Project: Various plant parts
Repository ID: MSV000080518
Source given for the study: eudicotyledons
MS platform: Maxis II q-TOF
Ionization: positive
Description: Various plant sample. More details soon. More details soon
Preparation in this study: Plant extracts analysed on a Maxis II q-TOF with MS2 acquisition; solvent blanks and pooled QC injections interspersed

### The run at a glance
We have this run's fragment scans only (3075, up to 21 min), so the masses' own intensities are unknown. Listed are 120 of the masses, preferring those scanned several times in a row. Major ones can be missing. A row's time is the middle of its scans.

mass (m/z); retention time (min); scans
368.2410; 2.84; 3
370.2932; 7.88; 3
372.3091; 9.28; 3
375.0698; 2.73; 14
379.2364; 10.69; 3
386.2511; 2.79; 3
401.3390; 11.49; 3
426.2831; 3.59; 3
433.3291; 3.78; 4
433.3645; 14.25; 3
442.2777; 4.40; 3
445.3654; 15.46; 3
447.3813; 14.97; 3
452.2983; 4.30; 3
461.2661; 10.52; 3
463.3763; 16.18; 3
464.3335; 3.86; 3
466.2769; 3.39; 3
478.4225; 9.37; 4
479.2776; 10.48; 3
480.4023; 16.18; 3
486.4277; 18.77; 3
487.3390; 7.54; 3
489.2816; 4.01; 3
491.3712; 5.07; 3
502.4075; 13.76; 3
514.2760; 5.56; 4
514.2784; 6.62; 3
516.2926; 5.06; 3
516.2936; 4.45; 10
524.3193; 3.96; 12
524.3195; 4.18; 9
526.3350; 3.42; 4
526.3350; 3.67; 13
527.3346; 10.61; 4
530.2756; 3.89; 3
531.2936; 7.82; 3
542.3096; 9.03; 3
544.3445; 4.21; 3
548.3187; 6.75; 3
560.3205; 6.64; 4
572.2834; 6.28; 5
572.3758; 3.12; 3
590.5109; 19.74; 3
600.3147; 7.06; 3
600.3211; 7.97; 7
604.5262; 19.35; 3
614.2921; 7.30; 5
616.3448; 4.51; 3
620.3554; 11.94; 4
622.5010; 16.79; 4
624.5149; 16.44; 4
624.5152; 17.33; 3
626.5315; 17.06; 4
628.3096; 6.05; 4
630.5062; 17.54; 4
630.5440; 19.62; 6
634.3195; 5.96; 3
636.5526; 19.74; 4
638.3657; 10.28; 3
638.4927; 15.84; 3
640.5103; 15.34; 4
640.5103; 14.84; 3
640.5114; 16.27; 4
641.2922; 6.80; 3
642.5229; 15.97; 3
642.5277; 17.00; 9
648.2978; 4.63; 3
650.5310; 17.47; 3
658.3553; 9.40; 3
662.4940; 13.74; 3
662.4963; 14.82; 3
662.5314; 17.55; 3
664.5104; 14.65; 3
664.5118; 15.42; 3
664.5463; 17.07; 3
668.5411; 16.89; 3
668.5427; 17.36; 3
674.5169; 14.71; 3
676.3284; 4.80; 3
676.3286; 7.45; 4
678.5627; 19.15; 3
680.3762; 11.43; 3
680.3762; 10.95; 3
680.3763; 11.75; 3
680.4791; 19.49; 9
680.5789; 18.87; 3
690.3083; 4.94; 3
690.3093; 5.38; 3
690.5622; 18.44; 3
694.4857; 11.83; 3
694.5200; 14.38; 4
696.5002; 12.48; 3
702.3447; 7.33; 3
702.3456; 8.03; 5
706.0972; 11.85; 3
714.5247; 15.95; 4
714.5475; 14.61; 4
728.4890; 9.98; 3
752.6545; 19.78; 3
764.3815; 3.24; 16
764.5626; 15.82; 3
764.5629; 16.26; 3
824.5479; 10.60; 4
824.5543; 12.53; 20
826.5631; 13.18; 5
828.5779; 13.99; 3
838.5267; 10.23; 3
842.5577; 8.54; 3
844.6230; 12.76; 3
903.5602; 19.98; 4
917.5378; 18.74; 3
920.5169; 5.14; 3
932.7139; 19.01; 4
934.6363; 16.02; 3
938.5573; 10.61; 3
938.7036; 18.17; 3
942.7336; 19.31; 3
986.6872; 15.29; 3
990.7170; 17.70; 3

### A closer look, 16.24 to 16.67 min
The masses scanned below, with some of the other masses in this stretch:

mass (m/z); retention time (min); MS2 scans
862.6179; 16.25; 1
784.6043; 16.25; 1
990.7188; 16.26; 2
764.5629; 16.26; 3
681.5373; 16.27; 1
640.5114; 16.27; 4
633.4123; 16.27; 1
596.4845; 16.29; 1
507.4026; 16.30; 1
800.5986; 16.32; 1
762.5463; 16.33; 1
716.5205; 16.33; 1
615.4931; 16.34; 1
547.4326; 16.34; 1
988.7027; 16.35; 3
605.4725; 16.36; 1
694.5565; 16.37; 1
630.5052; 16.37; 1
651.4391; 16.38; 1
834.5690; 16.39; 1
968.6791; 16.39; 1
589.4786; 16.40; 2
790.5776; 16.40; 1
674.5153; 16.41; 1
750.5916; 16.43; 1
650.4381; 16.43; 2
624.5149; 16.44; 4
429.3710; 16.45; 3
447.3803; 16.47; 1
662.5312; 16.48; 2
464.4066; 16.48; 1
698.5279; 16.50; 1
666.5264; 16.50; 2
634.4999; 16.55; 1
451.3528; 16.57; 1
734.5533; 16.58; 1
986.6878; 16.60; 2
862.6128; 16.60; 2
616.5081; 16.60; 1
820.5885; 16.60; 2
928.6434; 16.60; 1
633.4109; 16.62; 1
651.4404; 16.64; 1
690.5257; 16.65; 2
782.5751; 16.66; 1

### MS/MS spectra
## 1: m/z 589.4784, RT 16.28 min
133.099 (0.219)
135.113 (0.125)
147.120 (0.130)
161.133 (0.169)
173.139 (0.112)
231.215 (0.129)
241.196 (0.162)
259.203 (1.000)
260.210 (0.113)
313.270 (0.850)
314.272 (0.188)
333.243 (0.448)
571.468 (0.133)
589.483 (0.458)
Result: The ion is C37H65O5+. This scan alone may not settle the call.

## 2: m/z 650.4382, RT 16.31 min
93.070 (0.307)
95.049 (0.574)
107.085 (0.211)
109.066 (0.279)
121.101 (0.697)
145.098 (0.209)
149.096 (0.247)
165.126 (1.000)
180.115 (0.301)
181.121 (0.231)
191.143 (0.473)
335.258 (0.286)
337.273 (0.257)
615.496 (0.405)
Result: Tentative composition C40H60NO6+. Confidence 0.56.
Assigned peaks: m/z 93.070 C7H9+; m/z 95.049 C6H7O+; m/z 107.085 C8H11+; m/z 149.096 C10H13O+; m/z 165.126 C11H17O+; m/z 180.115 C11H16O2+•; m/z 181.121 C11H17O2+; m/z 191.143 C13H19O+; m/z 335.258 C21H35O3+; m/z 337.273 C21H37O3+

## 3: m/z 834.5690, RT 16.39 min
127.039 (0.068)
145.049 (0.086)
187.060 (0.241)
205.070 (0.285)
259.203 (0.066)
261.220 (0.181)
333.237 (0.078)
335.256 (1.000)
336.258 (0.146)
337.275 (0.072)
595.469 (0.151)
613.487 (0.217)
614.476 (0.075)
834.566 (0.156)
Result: Small ions: 127.039 C6H7O3+. No formula scored well. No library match.

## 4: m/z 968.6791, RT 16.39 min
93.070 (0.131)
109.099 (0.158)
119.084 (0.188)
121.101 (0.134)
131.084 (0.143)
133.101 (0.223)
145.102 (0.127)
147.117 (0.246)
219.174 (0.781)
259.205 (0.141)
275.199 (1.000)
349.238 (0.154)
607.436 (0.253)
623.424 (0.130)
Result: Small ions: 131.084 C10H11+, 93.070 C7H9+. No formula scored well. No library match.

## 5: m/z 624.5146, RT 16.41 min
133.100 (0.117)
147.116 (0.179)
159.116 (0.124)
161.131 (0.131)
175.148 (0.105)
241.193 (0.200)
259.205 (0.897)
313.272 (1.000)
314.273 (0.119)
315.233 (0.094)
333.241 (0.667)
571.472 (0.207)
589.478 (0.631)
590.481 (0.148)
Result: Tentative composition C37H70NO6+.
Assigned peaks: m/z 175.148 C13H19+; m/z 241.193 C18H25+; m/z 259.205 C18H27O+; m/z 313.272 C19H37O3+; m/z 315.233 C21H31O2+; m/z 333.241 C21H33O3+; m/z 571.472 C37H63O4+ (loss of 2 H2O + NH3); m/z 589.478 C37H65O5+ (loss of H2O + NH3)

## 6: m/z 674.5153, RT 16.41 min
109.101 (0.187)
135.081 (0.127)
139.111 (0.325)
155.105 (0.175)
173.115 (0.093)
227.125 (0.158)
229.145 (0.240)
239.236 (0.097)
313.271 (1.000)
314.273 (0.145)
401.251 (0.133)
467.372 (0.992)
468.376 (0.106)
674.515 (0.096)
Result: The ion is C37H72NO9+. Confidence 0.97. Likely class: Glycerolipids.
Assigned peaks: m/z 109.101 C8H13+; m/z 135.081 C9H11O+; m/z 139.111 C9H15O+; m/z 155.105 C9H15O2+; m/z 229.145 C15H19NO+•; m/z 239.236 C16H31O+; m/z 313.271 C19H37O3+; m/z 401.251 C21H37O7+; m/z 467.372 C28H51O5+; m/z 674.515 C37H72NO9+ precursor

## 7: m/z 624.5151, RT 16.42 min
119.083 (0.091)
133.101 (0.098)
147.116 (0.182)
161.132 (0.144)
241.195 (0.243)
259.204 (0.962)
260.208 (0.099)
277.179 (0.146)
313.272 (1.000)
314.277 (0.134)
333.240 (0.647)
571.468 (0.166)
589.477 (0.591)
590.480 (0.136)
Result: Tentative composition C37H70NO6+.
Assigned peaks: m/z 241.195 C18H25+; m/z 259.204 C18H27O+; m/z 277.179 C17H25O3+; m/z 313.272 C19H37O3+; m/z 333.240 C21H33O3+; m/z 571.468 C37H63O4+ (loss of 2 H2O + NH3)

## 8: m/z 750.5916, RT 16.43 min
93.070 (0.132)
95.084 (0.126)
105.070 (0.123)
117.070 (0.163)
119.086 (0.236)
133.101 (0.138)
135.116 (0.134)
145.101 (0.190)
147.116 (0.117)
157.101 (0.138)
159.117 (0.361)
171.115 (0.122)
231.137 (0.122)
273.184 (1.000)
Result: Small ions: 157.101 C12H13+, 119.086 C9H11+, 117.070 C9H9+, 105.070 C8H9+, 95.084 C7H11+, 93.070 C7H9+. No formula scored well. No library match.

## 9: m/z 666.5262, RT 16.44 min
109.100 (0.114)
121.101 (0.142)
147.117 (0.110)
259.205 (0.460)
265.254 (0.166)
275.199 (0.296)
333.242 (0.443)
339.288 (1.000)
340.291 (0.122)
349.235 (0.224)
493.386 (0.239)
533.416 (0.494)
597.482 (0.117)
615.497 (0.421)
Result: Tentative composition C39H72NO7+.
Assigned peaks: m/z 109.100 C8H13+; m/z 259.205 C18H27O+; m/z 275.199 C18H27O2+; m/z 333.242 C21H33O3+; m/z 339.288 C21H39O3+; m/z 349.235 C21H33O4+; m/z 493.386 C30H53O5+ (loss of C9H19NO2); m/z 533.416 C33H57O5+ (loss of C6H15NO2)

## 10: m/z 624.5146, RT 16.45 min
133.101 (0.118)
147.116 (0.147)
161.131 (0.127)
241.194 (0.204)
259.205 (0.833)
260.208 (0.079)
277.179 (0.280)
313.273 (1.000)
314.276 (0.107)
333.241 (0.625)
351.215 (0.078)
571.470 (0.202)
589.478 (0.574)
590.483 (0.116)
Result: Tentative composition C37H70NO6+.
Assigned peaks: m/z 241.194 C18H25+; m/z 259.205 C18H27O+; m/z 277.179 C17H25O3+; m/z 313.273 C19H37O3+; m/z 333.241 C21H33O3+; m/z 571.470 C37H63O4+ (loss of 2 H2O + NH3); m/z 589.478 C37H65O5+ (loss of H2O + NH3)

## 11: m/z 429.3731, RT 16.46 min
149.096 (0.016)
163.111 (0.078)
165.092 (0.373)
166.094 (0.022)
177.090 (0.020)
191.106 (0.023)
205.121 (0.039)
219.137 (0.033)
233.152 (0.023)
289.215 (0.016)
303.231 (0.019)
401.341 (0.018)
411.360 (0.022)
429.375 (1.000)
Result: Small ions: 165.092 C10H13O2+. Formula candidates: C26H53O2S+, score 0.11. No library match.

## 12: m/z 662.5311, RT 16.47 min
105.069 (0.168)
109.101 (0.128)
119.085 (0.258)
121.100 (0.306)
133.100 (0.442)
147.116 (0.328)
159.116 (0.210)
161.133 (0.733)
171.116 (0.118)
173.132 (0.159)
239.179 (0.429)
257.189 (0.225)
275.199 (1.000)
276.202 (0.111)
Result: C40H72NO6+; most likely C40H68O6 as [M+NH4]+. No structure assigned. Confidence 0.72.
Assigned peaks: m/z 105.069 C8H9+; m/z 109.101 C8H13+; m/z 119.085 C9H11+; m/z 171.116 C13H15+; m/z 173.132 C13H17+; m/z 239.179 C18H23+; m/z 257.189 C18H25O+; m/z 275.199 C18H27O2+

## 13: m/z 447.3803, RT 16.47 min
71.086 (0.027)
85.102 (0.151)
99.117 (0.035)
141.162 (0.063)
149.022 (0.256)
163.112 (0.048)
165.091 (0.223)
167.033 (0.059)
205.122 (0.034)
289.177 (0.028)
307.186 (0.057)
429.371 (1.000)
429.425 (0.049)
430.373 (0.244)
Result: Tentatively Tocopherylquinone, CC1=C(C)C(=O)C(CCC(C)(O)CCCC(C)CCCC(C)CCCC(C)C)=C(C)C1=O or a related isomer (C29H50O3, [M+H]+). Confidence 0.56. Likely class: Prenol lipids.
Assigned peaks: m/z 163.112 C11H15O+; m/z 165.091 C10H13O2+; m/z 429.371 C29H49O2+ (loss of H2O)

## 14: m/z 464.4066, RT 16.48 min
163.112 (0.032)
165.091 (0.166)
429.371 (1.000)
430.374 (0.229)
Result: Appears at about the same time as scan 13, and the two masses fit one molecule, C29H50O3, as [M+H]+ there and [M+NH4]+ here. That would make the ion C29H54NO3+.
Assigned peaks: m/z 165.091 C10H13O2+; m/z 429.371 C29H49O2+ (loss of H2O + NH3)

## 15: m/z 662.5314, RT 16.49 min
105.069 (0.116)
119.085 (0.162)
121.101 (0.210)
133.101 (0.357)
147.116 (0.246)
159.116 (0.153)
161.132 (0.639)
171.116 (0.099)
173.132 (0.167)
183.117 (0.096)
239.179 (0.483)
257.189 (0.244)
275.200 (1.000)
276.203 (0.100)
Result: C40H72NO6+; most likely C40H68O6 as [M+NH4]+. No structure assigned. Confidence 0.72.
Assigned peaks: m/z 105.069 C8H9+; m/z 119.085 C9H11+; m/z 171.116 C13H15+; m/z 173.132 C13H17+; m/z 183.117 C14H15+; m/z 239.179 C18H23+; m/z 257.189 C18H25O+; m/z 275.200 C18H27O2+

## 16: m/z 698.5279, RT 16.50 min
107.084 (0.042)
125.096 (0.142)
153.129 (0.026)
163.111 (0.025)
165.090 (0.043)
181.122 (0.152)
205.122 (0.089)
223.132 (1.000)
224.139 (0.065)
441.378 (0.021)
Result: Small ions: 125.096 C8H13O+. Formula candidates: C43H72NO6+, score 0.21. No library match.

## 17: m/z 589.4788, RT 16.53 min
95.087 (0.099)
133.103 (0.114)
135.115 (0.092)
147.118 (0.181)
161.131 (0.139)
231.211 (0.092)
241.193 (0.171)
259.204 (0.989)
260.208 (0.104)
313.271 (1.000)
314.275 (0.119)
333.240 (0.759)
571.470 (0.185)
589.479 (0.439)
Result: C37H65O5+; most likely C37H64O5 as [M+H]+. No structure assigned. Confidence 0.90. Likely class: Glycerolipids.
Assigned peaks: m/z 231.211 C17H27+; m/z 241.193 C18H25+; m/z 259.204 C18H27O+; m/z 313.271 C19H37O3+; m/z 333.240 C21H33O3+; m/z 571.470 C37H63O4+ (loss of H2O); m/z 589.479 C37H65O5+ precursor

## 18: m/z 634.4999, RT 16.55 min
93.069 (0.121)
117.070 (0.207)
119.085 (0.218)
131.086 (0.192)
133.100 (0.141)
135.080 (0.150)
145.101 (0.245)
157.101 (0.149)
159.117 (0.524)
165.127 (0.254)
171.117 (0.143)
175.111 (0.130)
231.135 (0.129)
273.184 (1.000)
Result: C38H68NO6+; most likely C38H64O6 as [M+NH4]+. No structure assigned. Confidence 0.83.
Assigned peaks: m/z 93.069 C7H9+; m/z 117.070 C9H9+; m/z 119.085 C9H11+; m/z 131.086 C10H11+; m/z 135.080 C9H11O+; m/z 157.101 C12H13+; m/z 165.127 C11H17O+; m/z 171.117 C13H15+; m/z 175.111 C12H15O+; m/z 273.184 C18H25O2+

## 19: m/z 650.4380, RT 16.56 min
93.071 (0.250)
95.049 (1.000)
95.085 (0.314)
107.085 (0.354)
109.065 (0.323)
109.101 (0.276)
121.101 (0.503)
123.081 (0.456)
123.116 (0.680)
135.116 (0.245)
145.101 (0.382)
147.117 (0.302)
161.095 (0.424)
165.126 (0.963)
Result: Small ions: 123.116 C9H15+, 123.081 C8H11O+, 109.101 C8H13+, 109.065 C7H9O+, 107.085 C8H11+, 95.085 C7H11+, 95.049 C6H7O+. Formula candidates: C40H60NO6+, score 0.23; C33H65NO9P+, score 0.09. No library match.

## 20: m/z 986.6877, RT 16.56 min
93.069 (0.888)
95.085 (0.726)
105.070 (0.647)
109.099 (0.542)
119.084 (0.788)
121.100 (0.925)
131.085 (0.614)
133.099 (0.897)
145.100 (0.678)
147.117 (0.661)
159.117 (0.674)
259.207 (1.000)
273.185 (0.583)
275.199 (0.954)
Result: C57H96NO12+; most likely C57H92O12 as [M+NH4]+. No structure assigned. Confidence 0.82.
Chance of each structure for C57H92O12 [M+NH4]+: CCC=CCC=CCC=CCC=CCCCCC(=O)OCC(COC1OC(C(=O)O)C(O)C(O)C1OC(=O)CCCCCCCCCCC)OC(=O)CCCCCCCC=CCC=CCC=CCC: 0.15; none of these: 0.85
Assigned peaks: m/z 93.069 C7H9+; m/z 95.085 C7H11+; m/z 105.070 C8H9+; m/z 119.084 C9H11+; m/z 131.085 C10H11+; m/z 273.185 C18H25O2+; m/z 275.199 C18H27O2+

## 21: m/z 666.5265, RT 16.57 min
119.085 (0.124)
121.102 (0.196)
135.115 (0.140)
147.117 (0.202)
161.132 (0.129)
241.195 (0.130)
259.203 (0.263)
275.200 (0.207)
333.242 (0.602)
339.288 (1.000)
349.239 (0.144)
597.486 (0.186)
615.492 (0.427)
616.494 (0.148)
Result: Tentative composition C39H72NO7+.
Assigned peaks: m/z 119.085 C9H11+; m/z 241.195 C18H25+; m/z 259.203 C18H27O+; m/z 275.200 C18H27O2+; m/z 333.242 C21H33O3+; m/z 339.288 C21H39O3+; m/z 349.239 C24H31NO+•

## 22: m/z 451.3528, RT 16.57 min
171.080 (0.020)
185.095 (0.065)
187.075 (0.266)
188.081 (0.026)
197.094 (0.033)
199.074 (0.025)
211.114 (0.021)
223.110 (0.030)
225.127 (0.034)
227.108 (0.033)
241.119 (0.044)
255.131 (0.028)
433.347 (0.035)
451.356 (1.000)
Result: Tentatively Phylloquinone, CC(=CCC1=C(C)C(=O)c2ccccc2C1=O)CCCC(C)CCCC(C)CCCC(C)C or a related isomer (C31H46O2, [M+H]+). Confidence 0.59. Likely class: Prenol lipids.
Chance of each structure: Phylloquinone, CC(=CCC1=C(C)C(=O)c2ccccc2C1=O)CCCC(C)CCCC(C)CCCC(C)C as [M+H]+: 0.24; Cc1c2c(c3ccccc3c1O)OC(C)(CCCC(C)CCCC(C)CCCC(C)C)C=C2 as [M+H]+: 0.12; 2-Hydroxy-vitamin K, CC(=CCC1C(=O)c2ccccc2C(=O)C1(C)O)CCCC(C)CCCC(C)CCCC(C)C as [M+H-H2O]+: 0.04; 3-hydroxy-2-methyl-3-phytyl-2,3-dihydro-1,4-naphthoquinone, CC(=CCC1(O)C(=O)c2ccccc2C(=O)C1C)CCCC(C)CCCC(C)CCCC(C)C as [M+H-H2O]+: 0.03; none of these: 0.57
Assigned peaks: m/z 171.080 C12H11O+; m/z 185.095 C13H13O+; m/z 187.075 C12H11O2+; m/z 199.074 C13H11O2+; m/z 223.110 C16H15O+; m/z 225.127 C16H17O+; m/z 433.347 C31H45O+ (loss of H2O); m/z 451.356 C31H47O2+ precursor

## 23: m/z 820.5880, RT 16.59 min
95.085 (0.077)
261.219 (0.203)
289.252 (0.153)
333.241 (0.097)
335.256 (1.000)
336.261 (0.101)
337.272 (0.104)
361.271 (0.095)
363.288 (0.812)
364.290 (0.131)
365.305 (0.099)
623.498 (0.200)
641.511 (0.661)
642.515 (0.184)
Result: MGDG 18:3_20:3, C47H78O10, [M+NH4]+; monogalactosyldiacylglycerol by its class-specific fragments.
Assigned peaks: m/z 95.085 C7H11+; m/z 261.219 C18H29O+; m/z 289.252 C20H33O+; m/z 333.241 C21H33O3+; m/z 335.256 C21H35O3+; m/z 337.272 C21H37O3+; m/z 361.271 C23H37O3+; m/z 363.288 C23H39O3+; m/z 365.305 C23H41O3+; m/z 623.498 C41H67O4+ (loss of C6H15NO6); m/z 641.511 C41H69O5+ (loss of C6H13NO5)

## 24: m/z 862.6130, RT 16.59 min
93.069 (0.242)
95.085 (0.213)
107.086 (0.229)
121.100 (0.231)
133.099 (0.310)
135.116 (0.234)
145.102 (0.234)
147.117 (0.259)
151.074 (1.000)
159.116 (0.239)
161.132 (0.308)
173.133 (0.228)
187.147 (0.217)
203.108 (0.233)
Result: Small ions: 107.086 C8H11+, 95.085 C7H11+, 93.069 C7H9+. No formula scored well. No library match.

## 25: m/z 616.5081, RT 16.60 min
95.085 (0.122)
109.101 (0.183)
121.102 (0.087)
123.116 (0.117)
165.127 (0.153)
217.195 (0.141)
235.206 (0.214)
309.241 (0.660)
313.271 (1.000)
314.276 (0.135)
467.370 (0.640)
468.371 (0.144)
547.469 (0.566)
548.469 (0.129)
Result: Tentative composition C35H70NO7+.
Assigned peaks: m/z 95.085 C7H11+; m/z 109.101 C8H13+; m/z 123.116 C9H15+; m/z 165.127 C11H17O+; m/z 217.195 C16H25+; m/z 235.206 C16H27O+; m/z 309.241 C19H33O3+; m/z 313.271 C19H37O3+; m/z 548.469 C34H62NO4+

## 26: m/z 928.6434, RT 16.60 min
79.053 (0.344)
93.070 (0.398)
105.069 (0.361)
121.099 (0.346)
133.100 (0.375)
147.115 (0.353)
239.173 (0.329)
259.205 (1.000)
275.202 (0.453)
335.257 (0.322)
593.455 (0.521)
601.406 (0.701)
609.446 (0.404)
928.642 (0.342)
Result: Tentative composition C54H90NO11+. Confidence 0.54.
Assigned peaks: m/z 93.070 C7H9+; m/z 105.069 C8H9+; m/z 259.205 C18H27O+; m/z 335.257 C21H35O3+; m/z 593.455 C39H61O4+; m/z 601.406 C36H57O7+; m/z 609.446 C39H61O5+; m/z 928.642 C54H90NO11+ precursor

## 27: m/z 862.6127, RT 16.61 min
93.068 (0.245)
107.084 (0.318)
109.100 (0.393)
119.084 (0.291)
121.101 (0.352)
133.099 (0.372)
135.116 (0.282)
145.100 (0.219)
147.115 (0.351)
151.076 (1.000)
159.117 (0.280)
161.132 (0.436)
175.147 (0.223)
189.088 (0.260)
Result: Small ions: 151.076 C9H11O2+. No formula scored well. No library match.

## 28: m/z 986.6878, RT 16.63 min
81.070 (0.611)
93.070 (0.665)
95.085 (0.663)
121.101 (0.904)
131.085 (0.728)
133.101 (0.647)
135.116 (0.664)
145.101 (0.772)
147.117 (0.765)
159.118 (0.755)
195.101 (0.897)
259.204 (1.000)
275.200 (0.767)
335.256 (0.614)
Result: Tentative composition C57H96NO12+. Confidence 0.84.
Assigned peaks: m/z 81.070 C6H9+; m/z 93.070 C7H9+; m/z 95.085 C7H11+; m/z 131.085 C10H11+; m/z 195.101 C11H15O3+; m/z 259.204 C18H27O+; m/z 275.200 C18H27O2+; m/z 335.256 C21H35O3+

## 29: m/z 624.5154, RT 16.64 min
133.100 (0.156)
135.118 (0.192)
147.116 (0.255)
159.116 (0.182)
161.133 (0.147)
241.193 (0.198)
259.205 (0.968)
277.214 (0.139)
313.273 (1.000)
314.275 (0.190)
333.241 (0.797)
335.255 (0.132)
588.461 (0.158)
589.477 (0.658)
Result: Tentative composition C37H70NO6+.
Assigned peaks: m/z 259.205 C18H27O+; m/z 277.214 C18H29O2+; m/z 313.273 C19H37O3+; m/z 333.241 C21H33O3+; m/z 335.255 C21H35O3+

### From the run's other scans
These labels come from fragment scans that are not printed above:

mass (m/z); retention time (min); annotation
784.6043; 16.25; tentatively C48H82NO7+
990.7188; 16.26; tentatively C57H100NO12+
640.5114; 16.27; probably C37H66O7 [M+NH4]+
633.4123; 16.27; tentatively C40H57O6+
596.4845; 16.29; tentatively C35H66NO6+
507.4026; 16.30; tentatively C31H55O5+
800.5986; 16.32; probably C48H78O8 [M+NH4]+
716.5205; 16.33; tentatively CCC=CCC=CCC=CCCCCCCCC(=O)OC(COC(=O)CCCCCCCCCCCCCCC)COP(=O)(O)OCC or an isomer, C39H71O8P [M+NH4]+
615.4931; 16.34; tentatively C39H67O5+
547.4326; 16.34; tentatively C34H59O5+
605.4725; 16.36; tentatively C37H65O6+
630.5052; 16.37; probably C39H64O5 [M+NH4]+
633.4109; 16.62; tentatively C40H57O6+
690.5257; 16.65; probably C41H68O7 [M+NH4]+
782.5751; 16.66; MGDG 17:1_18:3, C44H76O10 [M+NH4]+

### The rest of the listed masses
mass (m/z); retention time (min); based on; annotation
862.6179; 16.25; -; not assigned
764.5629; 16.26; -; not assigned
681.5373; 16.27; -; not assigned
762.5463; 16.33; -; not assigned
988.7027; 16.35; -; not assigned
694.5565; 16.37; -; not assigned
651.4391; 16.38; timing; probably [M+K]+ of the molecule that gives 630.5052 (C39H64O5)
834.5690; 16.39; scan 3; not assigned
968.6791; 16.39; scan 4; not assigned
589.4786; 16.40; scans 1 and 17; probably C37H64O5 [M+H]+
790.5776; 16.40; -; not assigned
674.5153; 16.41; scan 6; C37H72NO9+
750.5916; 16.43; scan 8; not assigned
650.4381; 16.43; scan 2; tentatively C40H60NO6+
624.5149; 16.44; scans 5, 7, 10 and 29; tentatively C37H70NO6+
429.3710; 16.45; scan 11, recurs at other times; not assigned (perhaps background, or a peak's tail)
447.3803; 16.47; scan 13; tentatively Tocopherylquinone or an isomer, C29H50O3 [M+H]+
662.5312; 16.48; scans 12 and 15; probably C40H68O6 [M+NH4]+
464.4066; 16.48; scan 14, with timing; probably [M+NH4]+ of the molecule that gives 447.3803 (tentatively Tocopherylquinone or an isomer)
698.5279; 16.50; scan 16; not assigned
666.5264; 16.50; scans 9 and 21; tentatively C39H72NO7+
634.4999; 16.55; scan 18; probably C38H64O6 [M+NH4]+
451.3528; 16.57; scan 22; tentatively Phylloquinone or an isomer, C31H46O2 [M+H]+
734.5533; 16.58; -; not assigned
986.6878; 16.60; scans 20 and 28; probably C57H92O12 [M+NH4]+
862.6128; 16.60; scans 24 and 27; not assigned
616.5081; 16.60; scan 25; tentatively C35H70NO7+
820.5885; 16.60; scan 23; MGDG 18:3_20:3, C47H78O10 [M+NH4]+
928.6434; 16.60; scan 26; tentatively C54H90NO11+
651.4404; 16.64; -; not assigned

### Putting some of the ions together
- At 16.37 min, 2 masses probably come from one molecule, C39H64O5: 630.5052 [M+NH4]+ and 651.4391 [M+K]+.
- At 16.47 min, 2 masses probably come from one molecule, tentatively Tocopherylquinone or an isomer (C29H50O3): 447.3803 [M+H]+ and 464.4066 [M+NH4]+.